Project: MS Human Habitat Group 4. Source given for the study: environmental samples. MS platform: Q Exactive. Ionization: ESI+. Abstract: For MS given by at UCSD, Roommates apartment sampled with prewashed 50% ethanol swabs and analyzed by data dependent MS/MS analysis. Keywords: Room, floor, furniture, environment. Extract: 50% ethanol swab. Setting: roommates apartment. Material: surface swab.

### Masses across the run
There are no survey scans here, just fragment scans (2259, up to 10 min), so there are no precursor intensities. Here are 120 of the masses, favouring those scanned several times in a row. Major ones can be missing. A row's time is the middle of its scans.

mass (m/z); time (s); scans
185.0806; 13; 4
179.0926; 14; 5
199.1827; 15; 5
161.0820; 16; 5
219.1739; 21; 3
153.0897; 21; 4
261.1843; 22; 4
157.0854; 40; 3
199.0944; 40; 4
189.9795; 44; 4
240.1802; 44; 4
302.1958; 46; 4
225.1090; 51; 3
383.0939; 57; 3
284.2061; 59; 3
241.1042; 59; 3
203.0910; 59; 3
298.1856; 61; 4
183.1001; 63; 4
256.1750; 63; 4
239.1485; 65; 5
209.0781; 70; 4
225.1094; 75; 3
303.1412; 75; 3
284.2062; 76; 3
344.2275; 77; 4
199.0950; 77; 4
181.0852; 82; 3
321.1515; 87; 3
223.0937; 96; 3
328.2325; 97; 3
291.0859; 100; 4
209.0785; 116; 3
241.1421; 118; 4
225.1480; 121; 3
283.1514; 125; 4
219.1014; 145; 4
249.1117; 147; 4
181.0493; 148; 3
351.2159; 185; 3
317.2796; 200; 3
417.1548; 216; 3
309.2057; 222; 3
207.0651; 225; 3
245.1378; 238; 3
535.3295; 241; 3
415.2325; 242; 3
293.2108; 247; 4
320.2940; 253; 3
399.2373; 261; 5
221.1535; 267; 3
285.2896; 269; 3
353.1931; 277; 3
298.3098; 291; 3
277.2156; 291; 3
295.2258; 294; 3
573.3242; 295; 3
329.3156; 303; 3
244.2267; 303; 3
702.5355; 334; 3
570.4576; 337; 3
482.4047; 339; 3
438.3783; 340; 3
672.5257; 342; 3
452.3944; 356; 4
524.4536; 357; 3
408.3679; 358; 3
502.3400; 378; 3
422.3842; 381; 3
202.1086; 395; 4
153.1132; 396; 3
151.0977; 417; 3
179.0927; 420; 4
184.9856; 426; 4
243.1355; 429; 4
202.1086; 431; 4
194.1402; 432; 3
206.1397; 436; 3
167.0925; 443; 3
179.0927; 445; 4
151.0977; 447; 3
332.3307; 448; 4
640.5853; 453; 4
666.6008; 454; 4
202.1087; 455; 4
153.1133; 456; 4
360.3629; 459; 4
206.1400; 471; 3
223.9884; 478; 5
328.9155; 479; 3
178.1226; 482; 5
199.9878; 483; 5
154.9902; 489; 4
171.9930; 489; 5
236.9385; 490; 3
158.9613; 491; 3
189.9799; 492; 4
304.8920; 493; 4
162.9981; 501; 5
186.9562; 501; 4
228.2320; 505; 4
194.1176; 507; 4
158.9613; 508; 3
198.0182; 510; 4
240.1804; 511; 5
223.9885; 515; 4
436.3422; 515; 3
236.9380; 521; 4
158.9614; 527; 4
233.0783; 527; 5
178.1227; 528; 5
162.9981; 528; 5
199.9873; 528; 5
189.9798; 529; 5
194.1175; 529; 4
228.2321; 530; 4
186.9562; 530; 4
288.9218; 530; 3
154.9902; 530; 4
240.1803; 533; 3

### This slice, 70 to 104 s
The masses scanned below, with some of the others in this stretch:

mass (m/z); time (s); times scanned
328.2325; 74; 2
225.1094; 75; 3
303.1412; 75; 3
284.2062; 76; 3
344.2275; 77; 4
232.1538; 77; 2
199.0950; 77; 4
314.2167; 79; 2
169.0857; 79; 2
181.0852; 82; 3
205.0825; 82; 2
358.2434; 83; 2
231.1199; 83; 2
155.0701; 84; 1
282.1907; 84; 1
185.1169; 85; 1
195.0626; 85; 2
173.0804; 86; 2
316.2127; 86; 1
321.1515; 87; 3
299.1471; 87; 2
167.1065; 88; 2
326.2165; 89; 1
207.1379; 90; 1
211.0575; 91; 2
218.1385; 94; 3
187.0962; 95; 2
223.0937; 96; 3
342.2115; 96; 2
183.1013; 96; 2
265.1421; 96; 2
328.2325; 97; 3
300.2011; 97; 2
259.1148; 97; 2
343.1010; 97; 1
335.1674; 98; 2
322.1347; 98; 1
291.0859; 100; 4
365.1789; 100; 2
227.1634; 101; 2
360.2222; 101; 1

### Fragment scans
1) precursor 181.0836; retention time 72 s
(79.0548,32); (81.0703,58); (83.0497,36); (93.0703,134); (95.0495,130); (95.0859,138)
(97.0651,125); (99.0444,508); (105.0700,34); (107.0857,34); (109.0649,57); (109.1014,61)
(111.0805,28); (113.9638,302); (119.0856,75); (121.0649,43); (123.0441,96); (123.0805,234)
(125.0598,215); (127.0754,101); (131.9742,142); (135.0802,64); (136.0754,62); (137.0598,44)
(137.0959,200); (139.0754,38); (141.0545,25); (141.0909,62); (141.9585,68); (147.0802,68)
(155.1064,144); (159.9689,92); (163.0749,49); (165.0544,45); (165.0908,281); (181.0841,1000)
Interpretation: Best ion formula, uncertain: C8H14NaO3+. The call may need more than this one scan. Confidence 0.62.
Peak formulas, by exact mass: m/z 79.0548 C6H7+ | m/z 81.0703 C6H9+ | m/z 83.0497 C5H7O+ (loss of C3H7NaO2) | m/z 93.0703 C7H9+ | m/z 95.0495 C6H7O+ | m/z 95.0859 C7H11+ (loss of CH3NaO3) | m/z 97.0651 C6H9O+ (loss of C2H5NaO2) | m/z 99.0444 C5H7O2+ (loss of C3H7NaO) | m/z 105.0700 C8H9+ | m/z 107.0857 C8H11+ | m/z 109.0649 C7H9O+ | m/z 111.0805 C7H11O+ (loss of CH3NaO2) | m/z 121.0649 C8H9O+ | m/z 123.0805 C8H11O+ | m/z 125.0598 C7H9O2+ | m/z 127.0754 C7H11O2+ (loss of CH3NaO) | m/z 139.0754 C8H11O2+ | m/z 141.0909 C8H13O2+ (loss of HNaO) | m/z 181.0841 precursor

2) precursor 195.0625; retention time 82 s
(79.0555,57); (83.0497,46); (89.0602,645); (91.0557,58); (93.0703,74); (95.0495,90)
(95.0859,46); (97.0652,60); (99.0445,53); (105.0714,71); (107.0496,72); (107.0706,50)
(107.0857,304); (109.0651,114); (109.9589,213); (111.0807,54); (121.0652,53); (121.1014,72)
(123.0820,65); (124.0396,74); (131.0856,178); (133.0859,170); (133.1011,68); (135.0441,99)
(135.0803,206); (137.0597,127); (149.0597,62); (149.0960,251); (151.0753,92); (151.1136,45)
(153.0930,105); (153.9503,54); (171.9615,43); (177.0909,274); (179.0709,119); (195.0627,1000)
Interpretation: Composition C8H12NaO4+; not identified further. Another ion of the same compound would help confirm this.

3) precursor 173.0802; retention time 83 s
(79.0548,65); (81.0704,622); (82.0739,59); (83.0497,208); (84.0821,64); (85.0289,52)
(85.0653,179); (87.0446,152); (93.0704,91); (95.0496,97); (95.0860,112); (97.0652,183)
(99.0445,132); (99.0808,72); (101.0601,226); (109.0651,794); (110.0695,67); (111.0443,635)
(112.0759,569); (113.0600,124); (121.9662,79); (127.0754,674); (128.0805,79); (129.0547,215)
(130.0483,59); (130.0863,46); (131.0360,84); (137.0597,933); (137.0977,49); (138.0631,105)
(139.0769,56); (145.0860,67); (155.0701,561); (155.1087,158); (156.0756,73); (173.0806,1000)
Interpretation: Composition C8H13O4+; not identified further. Confidence 1.00.
Peak formulas, by exact mass: m/z 79.0548 C6H7+ (loss of C2H6O4) | m/z 81.0704 C6H9+ (loss of C2H4O4) | m/z 83.0497 C5H7O+ (loss of C3H6O3) | m/z 85.0289 C4H5O2+ (loss of C4H8O2) | m/z 85.0653 C5H9O+ (loss of C3H4O3) | m/z 87.0446 C4H7O2+ (loss of C4H6O2) | m/z 93.0704 C7H9+ (loss of CH4O4) | m/z 95.0496 C6H7O+ (loss of C2H6O3) | m/z 95.0860 C7H11+ (loss of CH2O4) | m/z 97.0652 C6H9O+ (loss of C2H4O3) | m/z 99.0445 C5H7O2+ (loss of C3H6O2) | m/z 99.0808 C6H11O+ (loss of C2H2O3) | m/z 101.0601 C5H9O2+ (loss of C3H4O2) | m/z 109.0651 C7H9O+ (loss of CH2O2 + H2O) | m/z 111.0443 C6H7O2+ (loss of C2H6O2) | m/z 113.0600 C6H9O2+ (loss of C2H4O2) | m/z 127.0754 C7H11O2+ (loss of CH2O2) | m/z 129.0547 C6H9O3+ (loss of C2H4O) | m/z 137.0597 C8H9O2+ (loss of 2 H2O) | m/z 145.0860 C7H13O3+ (loss of CO) | m/z 155.0701 C8H11O3+ (loss of H2O) | m/z 173.0806 precursor

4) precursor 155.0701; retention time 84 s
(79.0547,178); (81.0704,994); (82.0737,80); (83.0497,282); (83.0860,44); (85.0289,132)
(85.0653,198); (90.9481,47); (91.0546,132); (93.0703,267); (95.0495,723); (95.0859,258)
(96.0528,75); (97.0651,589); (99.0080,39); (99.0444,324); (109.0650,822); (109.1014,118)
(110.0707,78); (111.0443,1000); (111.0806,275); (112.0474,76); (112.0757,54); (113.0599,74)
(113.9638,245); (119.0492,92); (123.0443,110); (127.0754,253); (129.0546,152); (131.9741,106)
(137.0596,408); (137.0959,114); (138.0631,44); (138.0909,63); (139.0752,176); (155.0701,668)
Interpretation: Composition C8H11O3+; not identified further. Confidence 1.00.
Peak formulas, by exact mass: m/z 79.0547 C6H7+ (loss of C2H4O3) | m/z 81.0704 C6H9+ (loss of C2H2O3) | m/z 83.0497 C5H7O+ (loss of C3H4O2) | m/z 83.0860 C6H11+ (loss of C2O3) | m/z 85.0289 C4H5O2+ (loss of C4H6O) | m/z 85.0653 C5H9O+ (loss of C3H2O2) | m/z 91.0546 C7H7+ (loss of CH2O2 + H2O) | m/z 93.0703 C7H9+ (loss of CH2O3) | m/z 95.0495 C6H7O+ (loss of C2H4O2) | m/z 97.0651 C6H9O+ (loss of C2H2O2) | m/z 99.0444 C5H7O2+ (loss of C3H4O) | m/z 109.0650 C7H9O+ (loss of CH2O2) | m/z 111.0443 C6H7O2+ (loss of C2H4O) | m/z 111.0806 C7H11O+ (loss of CO2) | m/z 113.0599 C6H9O2+ (loss of C2H2O) | m/z 119.0492 C8H7O+ (loss of 2 H2O) | m/z 123.0443 C7H7O2+ (loss of CH4O) | m/z 127.0754 C7H11O2+ (loss of CO) | m/z 129.0546 C6H9O3+ (loss of C2H2) | m/z 137.0596 C8H9O2+ (loss of H2O) | m/z 155.0701 precursor

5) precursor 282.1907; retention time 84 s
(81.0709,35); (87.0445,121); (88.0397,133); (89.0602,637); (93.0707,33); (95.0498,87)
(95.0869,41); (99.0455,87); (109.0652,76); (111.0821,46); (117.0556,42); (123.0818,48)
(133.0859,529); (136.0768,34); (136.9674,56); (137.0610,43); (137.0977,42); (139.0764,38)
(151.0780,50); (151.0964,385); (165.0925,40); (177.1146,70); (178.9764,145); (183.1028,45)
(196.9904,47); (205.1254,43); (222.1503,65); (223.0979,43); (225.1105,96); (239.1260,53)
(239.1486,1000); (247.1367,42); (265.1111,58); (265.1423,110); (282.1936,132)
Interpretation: Best ion formula, uncertain: C12H28NO6+. Confidence 0.86.
Peak formulas, by exact mass: m/z 87.0445 C4H7O2+ | m/z 88.0397 C3H6NO2+ | m/z 89.0602 C4H9O2+ | m/z 95.0498 C6H7O+ | m/z 109.0652 C7H9O+ | m/z 117.0556 C5H9O3+ | m/z 133.0859 C6H13O3+ | m/z 151.0964 C6H15O4+ | m/z 183.1028 C10H15O3+ | m/z 239.1486 C10H23O6+ (loss of C2H5N) | m/z 282.1936 precursor

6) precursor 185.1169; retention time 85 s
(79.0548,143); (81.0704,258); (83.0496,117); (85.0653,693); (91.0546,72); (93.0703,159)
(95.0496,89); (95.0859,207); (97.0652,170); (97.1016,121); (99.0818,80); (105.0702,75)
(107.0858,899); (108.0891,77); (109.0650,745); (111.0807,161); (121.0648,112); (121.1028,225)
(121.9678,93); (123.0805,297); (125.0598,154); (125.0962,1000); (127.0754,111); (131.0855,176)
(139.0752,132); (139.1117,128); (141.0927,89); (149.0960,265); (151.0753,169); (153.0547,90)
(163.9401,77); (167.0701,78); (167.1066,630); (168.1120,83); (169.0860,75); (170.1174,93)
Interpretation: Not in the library, but it fragments like 6-[(2Z)-pent-2-en-1-yl]oxan-2-one (CCC=CCC1CCCC(=O)O1) offset by +15.9949 = +O. Likely C10H16O3, observed as [M+H]+. Treat the relationship as a lead only.
Peak formulas, by exact mass: m/z 79.0548 C6H7+ | m/z 81.0704 C6H9+ | m/z 83.0496 C5H7O+ | m/z 85.0653 C5H9O+ | m/z 91.0546 C7H7+ | m/z 93.0703 C7H9+ (loss of C3H8O3) | m/z 95.0496 C6H7O+ (loss of C4H10O2) | m/z 95.0859 C7H11+ (loss of C3H6O3) | m/z 97.0652 C6H9O+ (loss of C4H8O2) | m/z 97.1016 C7H13+ (loss of C3H4O3) | m/z 105.0702 C8H9+ | m/z 107.0858 C8H11+ (loss of C2H6O3) | m/z 109.0650 C7H9O+ (loss of C3H8O2) | m/z 111.0807 C7H11O+ (loss of C3H6O2) | m/z 121.0648 C8H9O+ | m/z 123.0805 C8H11O+ (loss of C2H6O2) | m/z 125.0598 C7H9O2+ (loss of C3H8O) | m/z 125.0962 C8H13O+ (loss of C2H4O2) | m/z 127.0754 C7H11O2+ (loss of C3H6O) | m/z 139.0752 C8H11O2+ (loss of C2H6O) | m/z 139.1117 C9H15O+ (loss of CH2O2) | m/z 149.0960 C10H13O+ (loss of 2 H2O) | m/z 167.1066 C10H15O2+ (loss of H2O)

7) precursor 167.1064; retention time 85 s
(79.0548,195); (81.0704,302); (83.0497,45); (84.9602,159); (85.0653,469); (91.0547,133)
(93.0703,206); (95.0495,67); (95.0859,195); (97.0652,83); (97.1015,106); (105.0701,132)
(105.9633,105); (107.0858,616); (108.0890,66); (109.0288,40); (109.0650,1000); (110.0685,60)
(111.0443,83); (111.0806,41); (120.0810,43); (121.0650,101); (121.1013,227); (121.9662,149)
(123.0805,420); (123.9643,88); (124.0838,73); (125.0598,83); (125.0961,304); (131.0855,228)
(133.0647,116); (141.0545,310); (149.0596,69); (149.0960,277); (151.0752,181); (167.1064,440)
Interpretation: Appears at about the same time as scan 6, and the two masses fit one molecule, C10H16O3, as [M+H]+ there and [M+H-H2O]+ here. The ion is then C10H15O2+.
Peak formulas, by exact mass: m/z 79.0548 C6H7+ (loss of C4H8O2) | m/z 81.0704 C6H9+ (loss of C4H6O2) | m/z 83.0497 C5H7O+ (loss of C5H8O) | m/z 85.0653 C5H9O+ (loss of C5H6O) | m/z 91.0547 C7H7+ (loss of C3H8O2) | m/z 93.0703 C7H9+ (loss of C3H6O2) | m/z 95.0495 C6H7O+ (loss of C4H8O) | m/z 95.0859 C7H11+ (loss of C3H4O2) | m/z 97.0652 C6H9O+ (loss of C4H6O) | m/z 97.1015 C7H13+ (loss of C3H2O2) | m/z 105.0701 C8H9+ (loss of C2H6O2) | m/z 107.0858 C8H11+ (loss of C2H4O2) | m/z 109.0650 C7H9O+ (loss of C3H6O) | m/z 111.0443 C6H7O2+ (loss of C4H8) | m/z 111.0806 C7H11O+ (loss of C3H4O) | m/z 121.0650 C8H9O+ (loss of C2H6O) | m/z 121.1013 C9H13+ (loss of CH2O2) | m/z 123.0805 C8H11O+ (loss of C2H4O) | m/z 125.0598 C7H9O2+ (loss of C3H6) | m/z 125.0961 C8H13O+ (loss of C2H2O) | m/z 131.0855 C10H11+ (loss of 2 H2O) | m/z 133.0647 C9H9O+ | m/z 149.0960 C10H13O+ (loss of H2O) | m/z 151.0752 C9H11O2+ (loss of CH4) | m/z 167.1064 precursor

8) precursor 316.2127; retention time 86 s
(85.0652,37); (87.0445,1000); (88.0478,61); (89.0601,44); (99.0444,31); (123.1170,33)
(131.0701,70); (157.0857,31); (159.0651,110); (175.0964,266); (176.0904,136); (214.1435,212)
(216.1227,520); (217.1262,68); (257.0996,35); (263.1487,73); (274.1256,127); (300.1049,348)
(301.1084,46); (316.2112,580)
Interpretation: Best ion formula, uncertain: C16H30NO5+. This scan alone may not settle the call. Confidence 0.69.
Possible structures for C16H29NO5 [M+H]+ (probability): COC(=O)CCC(=O)OCCN1C(C)(C)CC(O)CC1(C)C (0.24) | C=C(CC(=O)OC)OOCCN1C(C)(C)CC(O)CC1(C)C (0.11) | other (0.65)
Peak formulas, by exact mass: m/z 87.0445 C4H7O2+ | m/z 89.0601 C4H9O2+ | m/z 131.0701 C6H11O3+ | m/z 159.0651 C7H11O4+ | m/z 175.0964 C8H15O4+ | m/z 214.1435 C11H20NO3+ | m/z 216.1227 C10H18NO4+ | m/z 316.2112 precursor

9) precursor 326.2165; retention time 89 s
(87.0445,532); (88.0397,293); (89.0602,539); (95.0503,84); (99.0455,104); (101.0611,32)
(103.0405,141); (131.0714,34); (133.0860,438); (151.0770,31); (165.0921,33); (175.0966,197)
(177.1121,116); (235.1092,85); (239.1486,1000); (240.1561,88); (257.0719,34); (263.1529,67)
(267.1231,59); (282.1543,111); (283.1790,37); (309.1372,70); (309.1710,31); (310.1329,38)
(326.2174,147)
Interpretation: Best ion formula, uncertain: C14H32NO7+. Confidence 0.59.
Possible structures for C14H28O7 [M+NH4]+ (probability): 21-Crown-7, C1COCCOCCOCCOCCOCCOCCO1 (0.14) | other (0.86)
Peak formulas, by exact mass: m/z 87.0445 C4H7O2+ | m/z 88.0397 C3H6NO2+ | m/z 89.0602 C4H9O2+ | m/z 133.0860 C6H13O3+ | m/z 175.0966 C8H15O4+ | m/z 177.1121 C8H17O4+ | m/z 239.1486 C10H23O6+ (loss of C4H9NO) | m/z 282.1543 C11H24NO7+ (loss of C3H8) | m/z 326.2174 precursor

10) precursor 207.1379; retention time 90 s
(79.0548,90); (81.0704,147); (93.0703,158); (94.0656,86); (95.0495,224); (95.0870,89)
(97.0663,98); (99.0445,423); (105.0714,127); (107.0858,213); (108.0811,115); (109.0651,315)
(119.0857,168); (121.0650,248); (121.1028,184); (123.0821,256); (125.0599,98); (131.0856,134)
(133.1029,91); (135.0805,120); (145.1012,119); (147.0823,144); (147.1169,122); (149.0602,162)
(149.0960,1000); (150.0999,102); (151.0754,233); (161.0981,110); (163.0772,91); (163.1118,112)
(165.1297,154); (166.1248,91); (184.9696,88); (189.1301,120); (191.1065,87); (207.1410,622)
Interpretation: Precursor loses C4H8 to 151.0754, C2H4O2 to 147.1169. Candidate ion formulas, none certain: C13H19O2+, score 0.84. If C13H19O2+: fragment formulas: 191.1065 C12H15O2+, 163.1118 C11H15O+, 151.0754 C9H11O2+, 149.0960 C10H13O+, 149.0602 C9H9O2+, 147.1169 C11H15+, 145.1012 C11H13+, 135.0805 C9H11O+, 131.0856 C10H11+, 125.0599 C7H9O2+, 121.0650 C8H9O+, 119.0857 C9H11+, 109.0651 C7H9O+, 107.0858 C8H11+, 99.0445 C5H7O2+, 95.0495 C6H7O+, 93.0703 C7H9+, 81.0704 C6H9+, 79.0548 C6H7+.

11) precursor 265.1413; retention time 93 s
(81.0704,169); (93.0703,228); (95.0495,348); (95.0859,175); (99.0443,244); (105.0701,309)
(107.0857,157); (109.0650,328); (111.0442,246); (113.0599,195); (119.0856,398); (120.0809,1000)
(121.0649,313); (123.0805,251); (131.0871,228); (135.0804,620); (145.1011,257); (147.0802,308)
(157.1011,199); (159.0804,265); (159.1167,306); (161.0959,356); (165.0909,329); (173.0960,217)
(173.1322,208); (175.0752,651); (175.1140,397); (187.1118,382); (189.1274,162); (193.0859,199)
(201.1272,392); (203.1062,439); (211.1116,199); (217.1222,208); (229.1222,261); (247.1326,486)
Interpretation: Precursor loses H2O to 247.1326. Low-mass fragments fit 173.1322 C13H17+, 159.1167 C12H15+, 123.0805 C8H11O+, 120.0809 C8H10N+, 113.0599 C6H9O2+, 111.0442 C6H7O2+, 109.0650 C7H9O+, 107.0857 C8H11+, 99.0443 C5H7O2+, 95.0859 C7H11+, 95.0495 C6H7O+, 93.0703 C7H9+, 81.0704 C6H9+. Often a marker: 120.0809 (phenylalanine immonium); isomers are possible.

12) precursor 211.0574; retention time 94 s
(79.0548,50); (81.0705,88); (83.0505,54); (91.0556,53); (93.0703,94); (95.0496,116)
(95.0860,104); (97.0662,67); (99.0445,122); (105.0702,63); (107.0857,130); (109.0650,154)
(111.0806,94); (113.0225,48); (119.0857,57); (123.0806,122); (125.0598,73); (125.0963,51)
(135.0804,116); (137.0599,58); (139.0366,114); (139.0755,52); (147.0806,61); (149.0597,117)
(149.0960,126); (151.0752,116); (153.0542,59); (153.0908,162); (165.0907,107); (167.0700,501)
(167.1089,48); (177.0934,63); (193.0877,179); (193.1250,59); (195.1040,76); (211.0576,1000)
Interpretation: Low-mass fragments fit 125.0598 C7H9O2+, 111.0806 C7H11O+, 109.0650 C7H9O+, 99.0445 C5H7O2+, 95.0496 C6H7O+, 81.0705 C6H9+, 79.0548 C6H7+.

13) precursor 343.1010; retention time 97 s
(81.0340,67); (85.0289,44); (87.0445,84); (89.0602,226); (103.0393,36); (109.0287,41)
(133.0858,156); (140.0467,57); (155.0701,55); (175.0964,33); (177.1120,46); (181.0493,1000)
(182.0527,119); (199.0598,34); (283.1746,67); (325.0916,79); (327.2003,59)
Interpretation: [M+H-H2O]+ of C15H20O10; a weak lead is COc1cc(C(=O)OCC2OC(O)C(O)C(O)C2O)cc(OC)c1O or something close to it. Confidence 0.51.
Possible structures for C15H20O10 [M+H-H2O]+ (probability): COc1cc(C(=O)OCC2OC(O)C(O)C(O)C2O)cc(OC)c1O (0.21) | Benzoic acid + 1O, 2MeO, O-Hex, COc1cc(C(=O)OC2OC(CO)C(O)C(O)C2O)cc(OC)c1O (0.09) | other (0.70)
Peak formulas, by exact mass: m/z 81.0340 C5H5O+ | m/z 85.0289 C4H5O2+ | m/z 87.0445 C4H7O2+ | m/z 89.0602 C4H9O2+ | m/z 109.0287 C6H5O2+ | m/z 133.0858 C6H13O3+ | m/z 155.0701 C8H11O3+ | m/z 181.0493 C9H9O4+ | m/z 325.0916 C15H17O8+ (loss of H2O)

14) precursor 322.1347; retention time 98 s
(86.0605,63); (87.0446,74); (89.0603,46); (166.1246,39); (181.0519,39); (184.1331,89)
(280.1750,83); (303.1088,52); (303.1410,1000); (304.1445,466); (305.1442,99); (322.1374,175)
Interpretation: Low-mass fragments fit 87.0446 C4H7O2+, 86.0605 C4H8NO+.

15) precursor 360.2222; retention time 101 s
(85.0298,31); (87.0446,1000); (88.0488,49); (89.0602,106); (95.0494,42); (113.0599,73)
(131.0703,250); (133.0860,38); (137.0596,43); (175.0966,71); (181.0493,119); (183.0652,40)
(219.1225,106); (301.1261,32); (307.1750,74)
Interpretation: Best ion formula, uncertain: C14H34NO9+. Confidence 0.58.
Peak formulas, by exact mass: m/z 87.0446 C4H7O2+ | m/z 89.0602 C4H9O2+ | m/z 95.0494 C6H7O+ | m/z 113.0599 C6H9O2+ | m/z 131.0703 C6H11O3+ | m/z 137.0596 C8H9O2+ | m/z 175.0966 C8H15O4+ | m/z 181.0493 C9H9O4+ | m/z 183.0652 C9H11O4+ | m/z 307.1750 C14H27O7+ (loss of 2 H2O + NH3)

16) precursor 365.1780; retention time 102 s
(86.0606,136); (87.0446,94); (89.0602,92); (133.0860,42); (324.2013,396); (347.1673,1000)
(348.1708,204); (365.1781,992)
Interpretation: Precursor loses H2O to 347.1673. Low-mass fragments fit 89.0602 C4H9O2+, 87.0446 C4H7O2+, 86.0606 C4H8NO+.

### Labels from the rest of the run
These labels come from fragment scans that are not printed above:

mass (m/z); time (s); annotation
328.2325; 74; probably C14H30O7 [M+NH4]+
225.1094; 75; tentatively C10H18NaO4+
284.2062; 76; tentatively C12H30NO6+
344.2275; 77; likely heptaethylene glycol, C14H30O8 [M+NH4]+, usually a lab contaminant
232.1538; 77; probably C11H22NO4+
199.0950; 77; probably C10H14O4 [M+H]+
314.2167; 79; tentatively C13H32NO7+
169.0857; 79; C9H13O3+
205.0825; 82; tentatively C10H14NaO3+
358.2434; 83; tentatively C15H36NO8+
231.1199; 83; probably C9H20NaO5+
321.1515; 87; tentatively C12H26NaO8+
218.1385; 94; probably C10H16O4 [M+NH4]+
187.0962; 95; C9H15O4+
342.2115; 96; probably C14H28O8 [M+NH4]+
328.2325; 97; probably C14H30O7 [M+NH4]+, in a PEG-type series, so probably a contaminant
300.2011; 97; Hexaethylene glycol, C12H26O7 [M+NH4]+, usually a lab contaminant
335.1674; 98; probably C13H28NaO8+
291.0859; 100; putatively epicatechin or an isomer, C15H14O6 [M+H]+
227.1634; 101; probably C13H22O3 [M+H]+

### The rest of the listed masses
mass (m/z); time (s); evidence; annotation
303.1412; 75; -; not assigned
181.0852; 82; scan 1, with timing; tentatively C8H14NaO3+, though it may just be [M+H-H2O]+ of the molecule that gives 199.0950 (C10H14O4)
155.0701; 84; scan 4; C8H11O3+
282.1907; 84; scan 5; tentatively C12H28NO6+
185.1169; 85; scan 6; probably C10H16O3 [M+H]+
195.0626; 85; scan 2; probably C8H12NaO4+
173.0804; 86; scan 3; C8H13O4+
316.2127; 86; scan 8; tentatively C16H30NO5+
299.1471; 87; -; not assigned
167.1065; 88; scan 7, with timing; probably [M+H-H2O]+ of the molecule that gives 185.1169 (C10H16O3)
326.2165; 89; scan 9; tentatively C14H32NO7+
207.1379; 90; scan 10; not assigned
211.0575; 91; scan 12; not assigned
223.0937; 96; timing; probably [M+Na]+ of the molecule that gives 218.1385 (C10H16O4)
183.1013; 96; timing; probably [M+H-H2O]+ of the molecule that gives 218.1385 (C10H16O4)
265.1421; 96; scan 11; not assigned
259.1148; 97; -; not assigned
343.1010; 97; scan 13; tentatively COc1cc(C(=O)OCC2OC(O)C(O)C(O)C2O)cc(OC)c1O or an isomer, C15H20O10 [M+H-H2O]+
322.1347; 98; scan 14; not assigned
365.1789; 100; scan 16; not assigned
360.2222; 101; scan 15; tentatively C14H34NO9+

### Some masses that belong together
- At 85 s, 2 masses probably come from one molecule, C10H16O3: 185.1169 [M+H]+ and 167.1065 [M+H-H2O]+.
- At 94 s, 3 masses probably come from one molecule, C10H16O4: 218.1385 [M+NH4]+, 223.0937 [M+Na]+ and 183.1013 [M+H-H2O]+.